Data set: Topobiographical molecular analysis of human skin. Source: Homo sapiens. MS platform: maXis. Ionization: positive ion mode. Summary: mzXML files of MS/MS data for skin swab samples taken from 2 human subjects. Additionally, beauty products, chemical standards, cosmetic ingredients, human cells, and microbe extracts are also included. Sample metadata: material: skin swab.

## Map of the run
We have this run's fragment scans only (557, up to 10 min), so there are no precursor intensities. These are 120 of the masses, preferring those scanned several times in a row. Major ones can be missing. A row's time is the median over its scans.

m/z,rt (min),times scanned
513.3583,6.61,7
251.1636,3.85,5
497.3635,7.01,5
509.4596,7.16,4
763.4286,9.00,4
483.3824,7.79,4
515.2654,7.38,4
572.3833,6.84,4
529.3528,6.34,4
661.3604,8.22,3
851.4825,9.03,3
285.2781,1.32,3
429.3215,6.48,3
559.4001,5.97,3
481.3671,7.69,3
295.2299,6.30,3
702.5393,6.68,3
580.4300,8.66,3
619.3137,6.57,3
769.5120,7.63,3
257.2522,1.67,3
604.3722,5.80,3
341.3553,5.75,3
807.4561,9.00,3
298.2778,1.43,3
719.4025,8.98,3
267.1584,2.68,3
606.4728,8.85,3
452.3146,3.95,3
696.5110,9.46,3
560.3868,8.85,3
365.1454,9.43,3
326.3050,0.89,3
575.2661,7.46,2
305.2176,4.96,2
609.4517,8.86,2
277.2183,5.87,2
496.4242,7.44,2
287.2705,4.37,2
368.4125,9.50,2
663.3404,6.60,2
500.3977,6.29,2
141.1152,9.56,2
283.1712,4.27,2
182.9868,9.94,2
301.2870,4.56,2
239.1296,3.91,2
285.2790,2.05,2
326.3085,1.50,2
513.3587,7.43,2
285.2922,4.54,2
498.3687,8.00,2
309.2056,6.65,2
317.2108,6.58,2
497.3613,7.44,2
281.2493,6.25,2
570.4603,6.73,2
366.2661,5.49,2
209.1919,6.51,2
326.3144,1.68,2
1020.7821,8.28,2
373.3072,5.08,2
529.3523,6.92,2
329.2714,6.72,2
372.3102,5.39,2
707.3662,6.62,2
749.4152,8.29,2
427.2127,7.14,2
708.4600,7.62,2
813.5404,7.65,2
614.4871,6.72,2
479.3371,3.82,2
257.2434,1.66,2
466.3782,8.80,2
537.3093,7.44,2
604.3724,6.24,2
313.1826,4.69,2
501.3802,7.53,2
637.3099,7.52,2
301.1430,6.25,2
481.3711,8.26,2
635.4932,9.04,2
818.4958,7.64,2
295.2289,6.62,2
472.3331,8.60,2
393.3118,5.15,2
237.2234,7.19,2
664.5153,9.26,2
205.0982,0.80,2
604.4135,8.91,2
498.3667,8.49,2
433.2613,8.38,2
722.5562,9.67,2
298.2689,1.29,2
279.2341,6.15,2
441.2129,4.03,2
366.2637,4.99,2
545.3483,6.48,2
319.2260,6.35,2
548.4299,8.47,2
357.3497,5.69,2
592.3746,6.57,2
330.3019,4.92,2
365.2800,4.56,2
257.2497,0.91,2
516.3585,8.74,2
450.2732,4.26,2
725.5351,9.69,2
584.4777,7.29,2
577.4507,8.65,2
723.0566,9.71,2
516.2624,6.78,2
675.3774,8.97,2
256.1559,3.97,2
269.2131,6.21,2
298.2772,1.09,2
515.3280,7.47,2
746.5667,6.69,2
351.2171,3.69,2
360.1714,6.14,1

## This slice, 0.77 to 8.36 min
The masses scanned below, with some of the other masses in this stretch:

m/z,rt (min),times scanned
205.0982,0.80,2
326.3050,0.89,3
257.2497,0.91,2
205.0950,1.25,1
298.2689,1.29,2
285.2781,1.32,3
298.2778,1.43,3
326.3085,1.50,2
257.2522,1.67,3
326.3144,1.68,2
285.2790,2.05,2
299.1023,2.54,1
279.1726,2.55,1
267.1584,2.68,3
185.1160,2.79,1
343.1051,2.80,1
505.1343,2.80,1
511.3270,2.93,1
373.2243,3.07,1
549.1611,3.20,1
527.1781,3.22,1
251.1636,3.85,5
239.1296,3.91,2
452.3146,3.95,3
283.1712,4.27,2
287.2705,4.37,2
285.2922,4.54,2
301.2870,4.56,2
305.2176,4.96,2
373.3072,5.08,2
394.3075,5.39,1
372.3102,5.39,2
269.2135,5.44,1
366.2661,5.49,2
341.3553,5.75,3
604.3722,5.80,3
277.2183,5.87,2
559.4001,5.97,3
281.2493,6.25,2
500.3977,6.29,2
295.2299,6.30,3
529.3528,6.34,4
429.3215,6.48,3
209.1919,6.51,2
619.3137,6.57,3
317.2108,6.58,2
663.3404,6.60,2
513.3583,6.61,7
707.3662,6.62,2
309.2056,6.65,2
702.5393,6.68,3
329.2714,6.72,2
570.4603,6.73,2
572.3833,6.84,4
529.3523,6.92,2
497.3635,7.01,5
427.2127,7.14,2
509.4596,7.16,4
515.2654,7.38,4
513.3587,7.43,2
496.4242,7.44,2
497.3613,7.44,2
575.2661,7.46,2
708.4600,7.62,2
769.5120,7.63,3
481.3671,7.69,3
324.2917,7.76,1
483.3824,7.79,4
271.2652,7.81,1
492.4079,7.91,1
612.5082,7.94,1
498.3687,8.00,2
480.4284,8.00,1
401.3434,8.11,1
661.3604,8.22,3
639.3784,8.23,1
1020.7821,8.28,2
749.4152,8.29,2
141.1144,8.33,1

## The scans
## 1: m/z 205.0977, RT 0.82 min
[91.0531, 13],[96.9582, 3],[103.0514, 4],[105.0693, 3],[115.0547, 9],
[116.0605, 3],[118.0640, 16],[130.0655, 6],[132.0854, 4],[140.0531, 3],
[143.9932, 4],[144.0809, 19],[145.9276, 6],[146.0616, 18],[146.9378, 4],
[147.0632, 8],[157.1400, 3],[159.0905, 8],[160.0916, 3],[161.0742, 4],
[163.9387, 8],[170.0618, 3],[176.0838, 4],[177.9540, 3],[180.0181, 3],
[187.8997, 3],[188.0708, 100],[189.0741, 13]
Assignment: Likely Tryptophan, NC(Cc1c[nH]c2ccccc12)C(=O)O (C11H12N2O2, [M+H]+). Class: Indoles and derivatives.
Peaks: m/z 188.0708 C11H10NO2+ loss of NH3; m/z 159.0905 C10H11N2+ tryptophan immonium; m/z 144.0809 C10H10N+ loss of CH3NO2; m/z 130.0655 C9H8N+ indolylmethyl (quinolinium); m/z 118.0640 C8H8N+ from *c1c[nH]c2ccccc12; m/z 115.0547 C9H7+ loss of C2H6N2O2; m/z 91.0531 C7H7+ loss of C4H6N2O2
Candidates for C11H12N2O2 [M+H]+, with the chance of each: Tryptophan, NC(Cc1c[nH]c2ccccc12)C(=O)O, p=79%; other, p=21%

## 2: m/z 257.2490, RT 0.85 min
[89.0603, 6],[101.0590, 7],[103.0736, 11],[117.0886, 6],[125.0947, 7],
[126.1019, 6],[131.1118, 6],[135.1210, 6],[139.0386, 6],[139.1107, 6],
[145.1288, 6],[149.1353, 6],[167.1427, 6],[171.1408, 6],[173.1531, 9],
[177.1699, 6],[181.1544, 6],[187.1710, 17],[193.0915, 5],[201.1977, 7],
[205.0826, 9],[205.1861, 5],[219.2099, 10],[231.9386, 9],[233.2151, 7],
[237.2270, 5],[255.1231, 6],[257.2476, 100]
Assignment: Best ion formula, uncertain: C16H33O2+.

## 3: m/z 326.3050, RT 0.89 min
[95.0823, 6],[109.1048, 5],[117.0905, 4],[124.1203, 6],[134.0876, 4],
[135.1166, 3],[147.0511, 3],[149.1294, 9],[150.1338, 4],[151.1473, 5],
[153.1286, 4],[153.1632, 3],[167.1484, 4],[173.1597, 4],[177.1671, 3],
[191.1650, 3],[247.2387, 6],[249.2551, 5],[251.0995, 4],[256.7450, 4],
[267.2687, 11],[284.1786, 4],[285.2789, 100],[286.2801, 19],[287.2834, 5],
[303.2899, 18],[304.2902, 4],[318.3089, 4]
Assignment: Best ion formula, uncertain: C20H40NO2+. This scan alone may not settle the call.
Peaks: m/z 285.2789 C18H37O2+ loss of C2H3N; m/z 267.2687 C18H35O+ loss of C2H5NO; m/z 249.2551 C18H33+ loss of C2H7NO2; m/z 247.2387 C18H31+; m/z 151.1473 C11H19+ loss of C9H21NO2

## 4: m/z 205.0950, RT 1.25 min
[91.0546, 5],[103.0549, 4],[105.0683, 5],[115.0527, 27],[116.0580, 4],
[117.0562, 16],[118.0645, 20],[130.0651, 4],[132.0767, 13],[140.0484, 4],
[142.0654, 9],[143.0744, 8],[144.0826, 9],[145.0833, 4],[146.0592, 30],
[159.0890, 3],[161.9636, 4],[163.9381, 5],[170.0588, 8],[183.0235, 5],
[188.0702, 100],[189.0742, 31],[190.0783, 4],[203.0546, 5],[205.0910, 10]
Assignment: Likely Tryptophan, NC(Cc1c[nH]c2ccccc12)C(=O)O (C11H12N2O2, [M+H]+). Class: Indoles and derivatives.
Peaks: m/z 188.0702 C11H10NO2+ loss of NH3; m/z 170.0588 C11H8NO+ loss of H2O + NH3; m/z 146.0592 C9H8NO+ loss of C2H5NO; m/z 142.0654 C10H8N+ loss of CH5NO2; m/z 130.0651 C9H8N+ indolylmethyl (quinolinium); m/z 118.0645 C8H8N+ from *c1c[nH]c2ccccc12; m/z 115.0527 C9H7+ loss of C2H6N2O2; m/z 105.0683 C8H9+ loss of C3H4N2O2; m/z 103.0549 C8H7+ loss of C3H6N2O2; m/z 91.0546 C7H7+ loss of C4H6N2O2
Candidates for C11H12N2O2 [M+H]+, with the chance of each: Tryptophan, NC(Cc1c[nH]c2ccccc12)C(=O)O, p=80%; other, p=20%

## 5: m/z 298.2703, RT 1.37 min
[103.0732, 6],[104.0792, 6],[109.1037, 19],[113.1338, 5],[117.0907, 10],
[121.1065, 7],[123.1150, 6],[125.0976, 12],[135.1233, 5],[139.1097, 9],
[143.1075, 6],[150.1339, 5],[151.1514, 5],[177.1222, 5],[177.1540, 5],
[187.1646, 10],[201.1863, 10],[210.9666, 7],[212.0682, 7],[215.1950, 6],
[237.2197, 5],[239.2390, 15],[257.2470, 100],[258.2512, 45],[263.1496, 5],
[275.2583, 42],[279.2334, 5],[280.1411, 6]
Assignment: Best ion formula, uncertain: C18H36NO2+. This scan alone may not settle the call.
Peaks: m/z 257.2470 C16H33O2+ loss of C2H3N; m/z 237.2197 C16H29O+ loss of C2H7NO; m/z 143.1075 C8H15O2+ loss of C10H21N; m/z 139.1097 C9H15O+ loss of C9H21NO; m/z 123.1150 C9H15+ loss of C9H21NO2; m/z 117.0907 C6H13O2+ loss of C12H23N; m/z 113.1338 C8H17+ loss of C10H19NO2; m/z 103.0732 C5H11O2+ loss of C13H25N

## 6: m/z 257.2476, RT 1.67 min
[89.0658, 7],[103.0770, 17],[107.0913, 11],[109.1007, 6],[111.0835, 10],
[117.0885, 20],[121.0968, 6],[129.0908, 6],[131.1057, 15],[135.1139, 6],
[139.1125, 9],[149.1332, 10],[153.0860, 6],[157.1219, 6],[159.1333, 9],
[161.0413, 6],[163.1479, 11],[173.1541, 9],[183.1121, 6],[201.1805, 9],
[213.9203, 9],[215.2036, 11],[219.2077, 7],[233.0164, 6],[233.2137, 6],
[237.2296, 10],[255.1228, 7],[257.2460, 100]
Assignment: The ion is C16H33O2+.

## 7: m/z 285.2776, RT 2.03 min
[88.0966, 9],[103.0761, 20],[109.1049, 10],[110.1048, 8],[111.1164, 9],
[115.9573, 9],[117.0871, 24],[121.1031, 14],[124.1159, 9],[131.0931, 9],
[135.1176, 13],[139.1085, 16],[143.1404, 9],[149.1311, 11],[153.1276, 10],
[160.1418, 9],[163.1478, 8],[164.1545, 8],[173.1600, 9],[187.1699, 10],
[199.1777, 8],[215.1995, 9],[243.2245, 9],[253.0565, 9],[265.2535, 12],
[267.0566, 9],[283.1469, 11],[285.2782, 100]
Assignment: Best ion formula, uncertain: C18H37O2+. This scan alone may not settle the call.

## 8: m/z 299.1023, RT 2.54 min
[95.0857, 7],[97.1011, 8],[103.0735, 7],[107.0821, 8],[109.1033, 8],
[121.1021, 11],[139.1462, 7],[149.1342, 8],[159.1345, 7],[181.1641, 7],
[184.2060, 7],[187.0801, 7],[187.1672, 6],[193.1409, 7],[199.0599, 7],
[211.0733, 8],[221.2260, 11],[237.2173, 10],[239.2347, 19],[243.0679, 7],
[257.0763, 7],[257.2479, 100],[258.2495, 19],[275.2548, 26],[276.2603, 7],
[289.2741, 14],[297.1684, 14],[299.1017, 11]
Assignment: Best ion formula, uncertain: C14H16N2NaO4+. This ion alone may not settle the call. Much of the strong signal is not assigned to this ion.

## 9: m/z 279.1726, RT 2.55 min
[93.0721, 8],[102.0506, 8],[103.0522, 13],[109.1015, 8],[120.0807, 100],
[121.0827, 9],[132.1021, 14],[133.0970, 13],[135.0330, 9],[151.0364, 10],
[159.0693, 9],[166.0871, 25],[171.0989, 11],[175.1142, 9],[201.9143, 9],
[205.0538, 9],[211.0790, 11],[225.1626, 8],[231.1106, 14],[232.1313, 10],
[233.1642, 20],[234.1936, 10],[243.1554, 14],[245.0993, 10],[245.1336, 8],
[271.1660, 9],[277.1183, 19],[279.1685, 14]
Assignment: Best ion formula, uncertain: C15H23N2O3+. Class: Carboxylic acids and derivatives.
Peaks: m/z 279.1685 precursor; m/z 233.1642 C14H21N2O+ loss of CH2O2; m/z 232.1313 C14H18NO2+ loss of CH5NO; m/z 231.1106 C13H15N2O2+; m/z 171.0989 C9H15O3+ loss of C6H8N2; m/z 166.0871 C9H12NO2+ loss of C6H11NO; m/z 151.0364 C8H7O3+ loss of C7H16N2; m/z 133.0970 C5H13N2O2+ loss of C10H10O; m/z 132.1021 C6H14NO2+ loss of C9H9NO; m/z 120.0807 C8H10N+ loss of C7H13NO3; m/z 109.1015 C8H13+ loss of C7H10N2O3; m/z 103.0522 C8H7+ loss of C7H16N2O3

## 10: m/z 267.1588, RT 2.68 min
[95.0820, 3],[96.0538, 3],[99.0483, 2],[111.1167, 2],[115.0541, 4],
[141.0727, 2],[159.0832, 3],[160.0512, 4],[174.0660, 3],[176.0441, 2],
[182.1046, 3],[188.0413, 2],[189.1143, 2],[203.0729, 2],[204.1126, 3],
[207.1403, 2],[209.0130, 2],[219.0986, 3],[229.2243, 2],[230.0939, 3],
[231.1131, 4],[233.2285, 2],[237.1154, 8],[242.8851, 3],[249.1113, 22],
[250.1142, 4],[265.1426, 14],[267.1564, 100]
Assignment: Best ion formula, uncertain: C15H23O4+. This scan alone may not settle the call.

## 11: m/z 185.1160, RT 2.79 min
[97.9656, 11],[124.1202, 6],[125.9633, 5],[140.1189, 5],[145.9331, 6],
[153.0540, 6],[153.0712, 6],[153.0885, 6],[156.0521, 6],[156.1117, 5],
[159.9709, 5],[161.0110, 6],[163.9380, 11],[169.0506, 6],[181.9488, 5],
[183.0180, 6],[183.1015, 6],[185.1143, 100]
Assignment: Best ion formula, uncertain: C10H17O3+. This scan alone may not settle the call.

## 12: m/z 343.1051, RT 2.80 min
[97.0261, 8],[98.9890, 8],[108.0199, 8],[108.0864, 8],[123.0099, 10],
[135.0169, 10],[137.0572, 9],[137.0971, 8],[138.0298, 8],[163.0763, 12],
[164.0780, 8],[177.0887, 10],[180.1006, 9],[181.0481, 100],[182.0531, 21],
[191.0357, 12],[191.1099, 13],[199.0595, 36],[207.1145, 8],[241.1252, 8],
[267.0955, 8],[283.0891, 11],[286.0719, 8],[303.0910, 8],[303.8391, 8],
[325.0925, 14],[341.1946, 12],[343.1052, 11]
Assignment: Best ion formula, uncertain: C15H19O9+. This scan alone may not settle the call.
Peaks: m/z 325.0925 C15H17O8+ loss of H2O; m/z 199.0595 C9H11O5+ loss of C6H8O4; m/z 181.0481 C9H9O4+ loss of C6H10O5; m/z 177.0887 C11H13O2+ loss of C4H6O7; m/z 163.0763 C10H11O2+ loss of C5H8O7; m/z 137.0971 C9H13O+; m/z 137.0572 C8H9O2+; m/z 97.0261 C5H5O2+
Candidates for C15H20O10 [M+H-H2O]+, with the chance of each: COc1cc(C(=O)OCC2OC(O)C(O)C(O)C2O)cc(OC)c1O, p=22%; Benzoic acid + 1O, 2MeO, O-Hex, COc1cc(C(=O)OC2OC(CO)C(O)C(O)C2O)cc(OC)c1O, p=6%; Glucosyringic acid, COc1cc(C(=O)O)cc(OC)c1OC1OC(CO)C(O)C(O)C1O, p=5%; other, p=67%

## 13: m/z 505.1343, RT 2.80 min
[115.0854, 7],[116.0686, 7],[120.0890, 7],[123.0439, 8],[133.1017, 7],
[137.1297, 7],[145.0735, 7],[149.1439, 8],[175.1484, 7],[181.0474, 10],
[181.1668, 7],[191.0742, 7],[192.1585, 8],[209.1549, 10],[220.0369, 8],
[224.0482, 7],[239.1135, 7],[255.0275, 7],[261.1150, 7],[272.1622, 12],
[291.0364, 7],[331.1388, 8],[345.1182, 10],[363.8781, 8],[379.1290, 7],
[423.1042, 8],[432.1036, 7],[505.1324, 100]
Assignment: Best ion formula, uncertain: C22H26NaO12+. This ion alone may not settle the call.
Peaks: m/z 505.1324 precursor; m/z 345.1182 C15H21O9+ loss of C7H5NaO3; m/z 331.1388 C15H23O8+ loss of C7H3NaO4; m/z 291.0364 C10H11O10+; m/z 239.1135 C9H19O7+; m/z 209.1549 C13H21O2+; m/z 175.1484 C13H19+; m/z 133.1017 C10H13+; m/z 123.0439 C7H7O2+

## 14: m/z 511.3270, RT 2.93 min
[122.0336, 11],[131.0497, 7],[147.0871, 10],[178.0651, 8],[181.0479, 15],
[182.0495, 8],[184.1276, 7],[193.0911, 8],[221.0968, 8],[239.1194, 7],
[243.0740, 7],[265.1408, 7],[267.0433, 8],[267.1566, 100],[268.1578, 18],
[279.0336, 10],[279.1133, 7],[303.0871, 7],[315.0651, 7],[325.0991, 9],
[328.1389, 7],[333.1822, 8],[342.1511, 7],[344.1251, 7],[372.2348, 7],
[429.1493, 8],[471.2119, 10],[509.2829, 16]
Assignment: The ion is C26H48NaO8+. This scan alone may not settle the call.
Peaks: m/z 221.0968 C16H13O+; m/z 131.0497 C9H7O+

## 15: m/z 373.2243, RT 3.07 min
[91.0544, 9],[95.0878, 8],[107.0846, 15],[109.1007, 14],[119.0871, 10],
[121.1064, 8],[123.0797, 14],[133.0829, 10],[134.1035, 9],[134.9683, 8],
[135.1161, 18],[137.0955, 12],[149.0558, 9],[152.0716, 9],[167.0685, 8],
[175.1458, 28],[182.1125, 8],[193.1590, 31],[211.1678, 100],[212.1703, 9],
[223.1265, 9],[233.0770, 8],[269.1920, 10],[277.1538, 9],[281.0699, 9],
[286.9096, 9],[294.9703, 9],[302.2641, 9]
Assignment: Ion C19H33O7+, likely [M+H]+ of C19H32O7; structure open.
Peaks: m/z 211.1678 C13H23O2+ loss of C6H10O5; m/z 193.1590 C13H21O+ loss of C6H12O6; m/z 175.1458 C13H19+ loss of C6H14O7; m/z 167.0685 C9H11O3+; m/z 137.0955 C9H13O+; m/z 135.1161 C10H15+; m/z 123.0797 C8H11O+; m/z 109.1007 C8H13+; m/z 107.0846 C8H11+; m/z 91.0544 C7H7+

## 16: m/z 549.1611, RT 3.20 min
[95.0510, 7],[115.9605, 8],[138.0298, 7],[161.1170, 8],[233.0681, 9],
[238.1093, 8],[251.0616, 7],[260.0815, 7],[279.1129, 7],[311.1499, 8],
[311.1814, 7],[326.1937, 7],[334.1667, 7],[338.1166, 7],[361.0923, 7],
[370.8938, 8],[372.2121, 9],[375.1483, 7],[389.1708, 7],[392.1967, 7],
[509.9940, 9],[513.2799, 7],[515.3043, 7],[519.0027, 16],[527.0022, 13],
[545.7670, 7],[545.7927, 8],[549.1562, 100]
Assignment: Best ion formula, uncertain: C24H30NaO13+. This ion alone may not settle the call.

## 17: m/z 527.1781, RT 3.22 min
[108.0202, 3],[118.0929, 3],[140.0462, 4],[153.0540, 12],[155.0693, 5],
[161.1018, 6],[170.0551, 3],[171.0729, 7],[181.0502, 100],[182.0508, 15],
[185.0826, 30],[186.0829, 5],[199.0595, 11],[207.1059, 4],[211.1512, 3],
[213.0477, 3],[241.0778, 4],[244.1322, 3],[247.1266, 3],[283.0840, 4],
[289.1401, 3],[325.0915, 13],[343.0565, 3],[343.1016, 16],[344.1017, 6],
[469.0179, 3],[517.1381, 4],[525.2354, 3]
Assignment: Tentatively COc1cc(C(=O)OCC2OC(Oc3cc(OC)c(OC)c(OC)c3)C(O)C(O)C2O)cc(OC)c1O or a related isomer (C24H30O13, [M+H]+). Class: Tannins.
Peaks: m/z 343.1016 C15H19O9+ loss of C9H12O4; m/z 325.0915 C15H17O8+; m/z 199.0595 C9H11O5+; m/z 181.0502 C9H9O4+; m/z 155.0693 C8H11O3+; m/z 153.0540 C8H9O3+
Candidates for C24H30O13 [M+H]+, with the chance of each: COc1cc(C(=O)OCC2OC(Oc3cc(OC)c(OC)c(OC)c3)C(O)C(O)C2O)cc(OC)c1O, p=12%; COc1cc(OC)c(OC2OC(COC(=O)c3cc(OC)c(O)c(OC)c3)C(O)C(O)C2O)c(OC)c1 (in silico), p=4%; other, p=84%

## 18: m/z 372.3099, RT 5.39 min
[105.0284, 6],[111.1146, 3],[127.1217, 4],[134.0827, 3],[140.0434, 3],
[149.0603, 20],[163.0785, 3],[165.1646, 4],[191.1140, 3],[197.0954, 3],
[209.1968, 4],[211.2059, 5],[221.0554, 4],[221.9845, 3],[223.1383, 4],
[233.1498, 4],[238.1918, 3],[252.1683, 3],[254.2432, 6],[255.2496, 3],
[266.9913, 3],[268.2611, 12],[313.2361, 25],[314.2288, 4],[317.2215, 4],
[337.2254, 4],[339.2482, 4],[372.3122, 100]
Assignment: Best ion formula, uncertain: C21H42NO4+.
Peaks: m/z 372.3122 precursor; m/z 314.2288 C17H32NO4+ loss of C4H10; m/z 313.2361 C18H33O4+ loss of C3H9N; m/z 268.2611 C17H34NO+ loss of C4H8O3; m/z 211.2059 C14H27O+ loss of C7H15NO3; m/z 165.1646 C12H21+; m/z 149.0603 C9H9O2+; m/z 111.1146 C8H15+

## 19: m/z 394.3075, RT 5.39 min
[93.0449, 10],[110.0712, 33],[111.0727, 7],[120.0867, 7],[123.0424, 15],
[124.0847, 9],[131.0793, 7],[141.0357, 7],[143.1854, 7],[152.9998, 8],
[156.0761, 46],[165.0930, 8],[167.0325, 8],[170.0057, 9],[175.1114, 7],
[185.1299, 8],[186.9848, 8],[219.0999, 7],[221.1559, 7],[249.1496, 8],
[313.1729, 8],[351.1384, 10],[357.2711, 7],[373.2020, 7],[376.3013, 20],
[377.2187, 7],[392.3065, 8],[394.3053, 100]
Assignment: Tentatively C16:0 N-Acyl Histidine, CCCCCCCCCCCCCCCC(=O)NC(Cc1cnc[nH]1)C(=O)O or a related isomer (C22H39N3O3, [M+H]+).

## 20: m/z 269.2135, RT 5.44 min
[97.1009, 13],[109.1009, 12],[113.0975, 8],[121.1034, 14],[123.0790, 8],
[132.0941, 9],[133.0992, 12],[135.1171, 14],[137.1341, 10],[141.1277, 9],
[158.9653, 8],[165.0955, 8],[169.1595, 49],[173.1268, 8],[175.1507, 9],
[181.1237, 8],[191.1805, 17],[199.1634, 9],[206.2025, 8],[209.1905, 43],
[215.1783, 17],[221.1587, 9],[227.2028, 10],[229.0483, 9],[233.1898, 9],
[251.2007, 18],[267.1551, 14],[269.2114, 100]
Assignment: Best ion formula, uncertain: C16H29O3+.
Peaks: m/z 269.2114 precursor; m/z 251.2007 C16H27O2+ loss of H2O; m/z 233.1898 C16H25O+ loss of 2 H2O; m/z 215.1783 C16H23+ loss of 3 H2O; m/z 209.1905 C14H25O+ loss of C2H4O2; m/z 191.1805 C14H23+ loss of C2H6O3; m/z 169.1595 C11H21O+ loss of C5H8O2; m/z 141.1277 C9H17O+ loss of C7H12O2; m/z 135.1171 C10H15+ loss of C6H14O3; m/z 133.0992 C10H13+; m/z 123.0790 C8H11O+ loss of C8H18O2; m/z 109.1009 C8H13+ loss of C8H16O3; m/z 97.1009 C7H13+ loss of C9H16O3

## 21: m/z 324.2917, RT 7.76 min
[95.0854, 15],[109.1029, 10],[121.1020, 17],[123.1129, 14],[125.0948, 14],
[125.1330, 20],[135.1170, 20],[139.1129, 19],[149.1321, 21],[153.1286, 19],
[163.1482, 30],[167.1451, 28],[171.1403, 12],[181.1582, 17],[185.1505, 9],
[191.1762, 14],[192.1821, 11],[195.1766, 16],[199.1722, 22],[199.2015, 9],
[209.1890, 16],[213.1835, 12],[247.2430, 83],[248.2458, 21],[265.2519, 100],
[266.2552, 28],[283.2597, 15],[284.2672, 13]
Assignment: Best ion formula, uncertain: C20H38NO2+. This ion alone may not settle the call.
Peaks: m/z 283.2597 C18H35O2+ loss of C2H3N; m/z 265.2519 C18H33O+ loss of C2H5NO; m/z 247.2430 C18H31+ loss of C2H7NO2; m/z 213.1835 C13H25O2+ loss of C7H13N; m/z 209.1890 C14H25O+ loss of C6H13NO; m/z 191.1762 C14H23+ loss of C6H15NO2; m/z 185.1505 C11H21O2+ loss of C9H17N; m/z 181.1582 C12H21O+ loss of C8H17NO; m/z 163.1482 C12H19+ loss of C8H19NO2; m/z 149.1321 C11H17+ loss of C9H21NO2; m/z 135.1170 C10H15+ loss of C10H23NO2; m/z 125.1330 C9H17+ loss of C11H21NO2; m/z 125.0948 C8H13O+ loss of C12H25NO; m/z 121.1020 C9H13+; m/z 95.0854 C7H11+

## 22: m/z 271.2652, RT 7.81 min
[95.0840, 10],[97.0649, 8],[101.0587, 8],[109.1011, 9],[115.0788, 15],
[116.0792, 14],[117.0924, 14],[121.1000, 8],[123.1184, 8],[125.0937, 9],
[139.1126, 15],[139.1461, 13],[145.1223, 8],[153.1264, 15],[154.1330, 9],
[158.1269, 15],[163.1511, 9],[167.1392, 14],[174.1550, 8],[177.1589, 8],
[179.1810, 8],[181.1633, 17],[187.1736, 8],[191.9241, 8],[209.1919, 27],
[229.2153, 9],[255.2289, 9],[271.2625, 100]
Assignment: Best ion formula, uncertain: C17H35O2+. This scan alone may not settle the call.

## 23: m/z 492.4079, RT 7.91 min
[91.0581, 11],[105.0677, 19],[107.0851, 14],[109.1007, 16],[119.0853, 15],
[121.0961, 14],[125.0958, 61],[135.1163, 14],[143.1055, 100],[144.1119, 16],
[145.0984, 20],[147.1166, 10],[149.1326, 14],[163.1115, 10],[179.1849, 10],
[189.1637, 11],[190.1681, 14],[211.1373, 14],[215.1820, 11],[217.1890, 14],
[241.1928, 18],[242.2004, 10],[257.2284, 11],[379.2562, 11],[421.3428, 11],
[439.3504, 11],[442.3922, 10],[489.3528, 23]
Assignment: Best ion formula, uncertain: C30H54NO4+. This scan alone may not settle the call.
Peaks: m/z 439.3504 C30H47O2+ loss of 2 H2O + NH3; m/z 421.3428 C30H45O+; m/z 241.1928 C18H25+; m/z 189.1637 C14H21+; m/z 163.1115 C11H15O+; m/z 149.1326 C11H17+; m/z 147.1166 C11H15+; m/z 143.1055 C8H15O2+; m/z 135.1163 C10H15+; m/z 125.0958 C8H13O+; m/z 119.0853 C9H11+; m/z 109.1007 C8H13+; m/z 107.0851 C8H11+; m/z 105.0677 C8H9+

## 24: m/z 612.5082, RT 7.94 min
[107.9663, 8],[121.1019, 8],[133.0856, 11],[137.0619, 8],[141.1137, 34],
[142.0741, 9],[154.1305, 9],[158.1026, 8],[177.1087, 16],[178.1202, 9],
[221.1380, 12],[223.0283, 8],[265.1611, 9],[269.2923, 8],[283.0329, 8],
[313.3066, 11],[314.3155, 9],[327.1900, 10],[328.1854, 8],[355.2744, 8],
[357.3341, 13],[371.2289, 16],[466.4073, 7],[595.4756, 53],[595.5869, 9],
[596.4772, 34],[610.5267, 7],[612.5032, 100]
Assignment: Best ion formula, uncertain: C32H70NO9+. This ion alone may not settle the call.

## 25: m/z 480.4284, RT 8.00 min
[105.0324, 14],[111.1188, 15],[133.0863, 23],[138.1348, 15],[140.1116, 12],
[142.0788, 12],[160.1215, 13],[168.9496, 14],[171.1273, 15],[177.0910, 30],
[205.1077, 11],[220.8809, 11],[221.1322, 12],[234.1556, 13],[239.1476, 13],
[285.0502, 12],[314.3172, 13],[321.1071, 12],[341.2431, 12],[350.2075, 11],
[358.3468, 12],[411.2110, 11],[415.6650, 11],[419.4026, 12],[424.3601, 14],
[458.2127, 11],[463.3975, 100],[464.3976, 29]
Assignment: The ion is C26H58NO6+. This scan alone may not settle the call.

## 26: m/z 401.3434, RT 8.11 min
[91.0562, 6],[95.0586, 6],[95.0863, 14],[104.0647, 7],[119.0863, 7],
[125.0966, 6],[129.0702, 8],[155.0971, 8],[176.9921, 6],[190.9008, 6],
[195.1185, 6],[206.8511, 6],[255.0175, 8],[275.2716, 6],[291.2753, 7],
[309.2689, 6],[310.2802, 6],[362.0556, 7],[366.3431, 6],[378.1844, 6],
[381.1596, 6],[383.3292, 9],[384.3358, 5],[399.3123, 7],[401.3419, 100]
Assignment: Best ion formula, uncertain: C27H45O2+. This scan alone may not settle the call.

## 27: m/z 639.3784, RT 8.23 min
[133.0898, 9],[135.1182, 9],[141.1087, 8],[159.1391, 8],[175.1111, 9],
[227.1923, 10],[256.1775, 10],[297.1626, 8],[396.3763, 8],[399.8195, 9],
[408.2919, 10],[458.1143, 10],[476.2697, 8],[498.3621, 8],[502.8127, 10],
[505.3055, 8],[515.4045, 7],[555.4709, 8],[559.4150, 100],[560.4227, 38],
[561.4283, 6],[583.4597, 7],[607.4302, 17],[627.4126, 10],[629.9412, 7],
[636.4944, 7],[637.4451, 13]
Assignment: Best ion formula, uncertain: C29H60NaO11S+. This scan alone may not settle the call.
Peaks: m/z 559.4150 C29H60NaO8+ loss of SO3; m/z 175.1111 C12H15O+
Candidates for C29H60O11S [M+Na]+, with the chance of each: CCCCCCCCCCCCCCCOCCOCCOCCOCCOCCOCCOCCOS(=O)(=O)O (in silico), p=13%; other, p=87%

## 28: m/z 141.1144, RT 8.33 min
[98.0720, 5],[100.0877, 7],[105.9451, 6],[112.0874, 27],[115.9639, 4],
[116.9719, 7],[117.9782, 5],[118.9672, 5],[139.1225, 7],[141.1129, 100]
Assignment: [M+H]+ of C6H12N4; best candidate, uncertain: Methenamine, C1N2CN3CN1CN(C2)C3.
Peaks: m/z 141.1129 precursor; m/z 112.0874 C5H10N3+ loss of CH3N; m/z 100.0877 C4H10N3+ loss of C2H3N; m/z 98.0720 C4H8N3+ loss of C2H5N
Candidates for C6H12N4 [M+H]+, with the chance of each: Methenamine, C1N2CN3CN1CN(C2)C3, p=65%; other, p=35%

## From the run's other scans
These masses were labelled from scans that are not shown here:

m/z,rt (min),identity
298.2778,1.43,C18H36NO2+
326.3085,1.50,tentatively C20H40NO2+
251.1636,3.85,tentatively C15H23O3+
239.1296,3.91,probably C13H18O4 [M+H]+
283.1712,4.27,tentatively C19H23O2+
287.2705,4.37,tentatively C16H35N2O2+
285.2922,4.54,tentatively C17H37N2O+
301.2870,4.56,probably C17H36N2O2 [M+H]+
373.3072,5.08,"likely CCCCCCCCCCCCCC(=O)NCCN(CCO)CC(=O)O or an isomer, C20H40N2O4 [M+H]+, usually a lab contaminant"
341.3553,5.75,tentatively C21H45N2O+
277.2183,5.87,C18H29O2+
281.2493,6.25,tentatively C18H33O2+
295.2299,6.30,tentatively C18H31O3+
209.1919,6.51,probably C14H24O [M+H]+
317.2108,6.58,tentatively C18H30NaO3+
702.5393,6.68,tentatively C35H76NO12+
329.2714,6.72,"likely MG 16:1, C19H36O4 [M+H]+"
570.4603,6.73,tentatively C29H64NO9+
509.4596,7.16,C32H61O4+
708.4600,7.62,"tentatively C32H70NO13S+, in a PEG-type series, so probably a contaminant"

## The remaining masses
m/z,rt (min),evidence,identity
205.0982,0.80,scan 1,"likely Tryptophan, C11H12N2O2 [M+H]+"
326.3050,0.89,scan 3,tentatively C20H40NO2+
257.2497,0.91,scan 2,tentatively C16H33O2+
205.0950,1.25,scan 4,"likely Tryptophan, C11H12N2O2 [M+H]+"
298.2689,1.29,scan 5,tentatively C18H36NO2+
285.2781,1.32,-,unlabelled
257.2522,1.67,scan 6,probably C16H33O2+
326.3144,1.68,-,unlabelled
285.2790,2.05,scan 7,tentatively C18H37O2+
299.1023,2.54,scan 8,tentatively C14H16N2NaO4+ (the spectrum may be mixed)
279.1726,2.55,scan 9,tentatively C15H23N2O3+
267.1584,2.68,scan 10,tentatively C15H23O4+
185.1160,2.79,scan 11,tentatively C10H17O3+
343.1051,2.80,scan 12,tentatively C15H19O9+
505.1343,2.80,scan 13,tentatively C22H26NaO12+
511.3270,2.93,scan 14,probably C26H48NaO8+
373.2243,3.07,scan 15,probably C19H32O7 [M+H]+
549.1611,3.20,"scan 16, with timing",probably [M+Na]+ of the molecule that gives 527.1781 (C24H30O13)
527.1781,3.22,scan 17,"tentatively COc1cc(C(=O)OCC2OC(Oc3cc(OC)c(OC)c(OC)c3)C(O)C(O)C2O)cc(OC)c1O or an isomer, C24H30O13 [M+H]+"
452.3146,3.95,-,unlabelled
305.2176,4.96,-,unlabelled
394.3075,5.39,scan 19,"tentatively C16:0 N-Acyl Histidine or an isomer, C22H39N3O3 [M+H]+"
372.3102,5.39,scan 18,tentatively C21H42NO4+
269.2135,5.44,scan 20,tentatively C16H29O3+
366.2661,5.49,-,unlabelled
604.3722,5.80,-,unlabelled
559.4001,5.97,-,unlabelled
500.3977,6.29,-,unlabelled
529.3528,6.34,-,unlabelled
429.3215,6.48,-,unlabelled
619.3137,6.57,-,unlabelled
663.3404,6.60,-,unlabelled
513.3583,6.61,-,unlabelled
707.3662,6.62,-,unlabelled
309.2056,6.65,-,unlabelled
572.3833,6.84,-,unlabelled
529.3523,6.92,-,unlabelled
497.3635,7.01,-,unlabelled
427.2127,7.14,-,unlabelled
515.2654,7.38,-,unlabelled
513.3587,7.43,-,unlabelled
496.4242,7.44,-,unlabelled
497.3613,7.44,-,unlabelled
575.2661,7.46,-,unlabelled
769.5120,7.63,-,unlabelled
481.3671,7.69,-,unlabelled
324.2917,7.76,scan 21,tentatively C20H38NO2+
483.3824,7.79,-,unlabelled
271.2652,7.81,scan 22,tentatively C17H35O2+
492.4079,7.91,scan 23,tentatively C30H54NO4+
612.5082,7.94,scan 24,tentatively C32H70NO9+
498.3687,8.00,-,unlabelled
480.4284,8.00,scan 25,probably C26H58NO6+
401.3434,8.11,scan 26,tentatively C27H45O2+
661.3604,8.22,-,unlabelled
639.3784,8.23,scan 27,tentatively C29H60NaO11S+
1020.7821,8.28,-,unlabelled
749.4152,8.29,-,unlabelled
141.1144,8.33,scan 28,"tentatively Methenamine, C6H12N4 [M+H]+, usually a lab contaminant"

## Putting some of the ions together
- At 3.22 min, 2 masses probably come from one molecule, tentatively COc1cc(C(=O)OCC2OC(Oc3cc(OC)c(OC)c(OC)c3)C(O)C(O)C2O)cc(OC)c1O or an isomer (C24H30O13): 527.1781 [M+H]+ and 549.1611 [M+Na]+.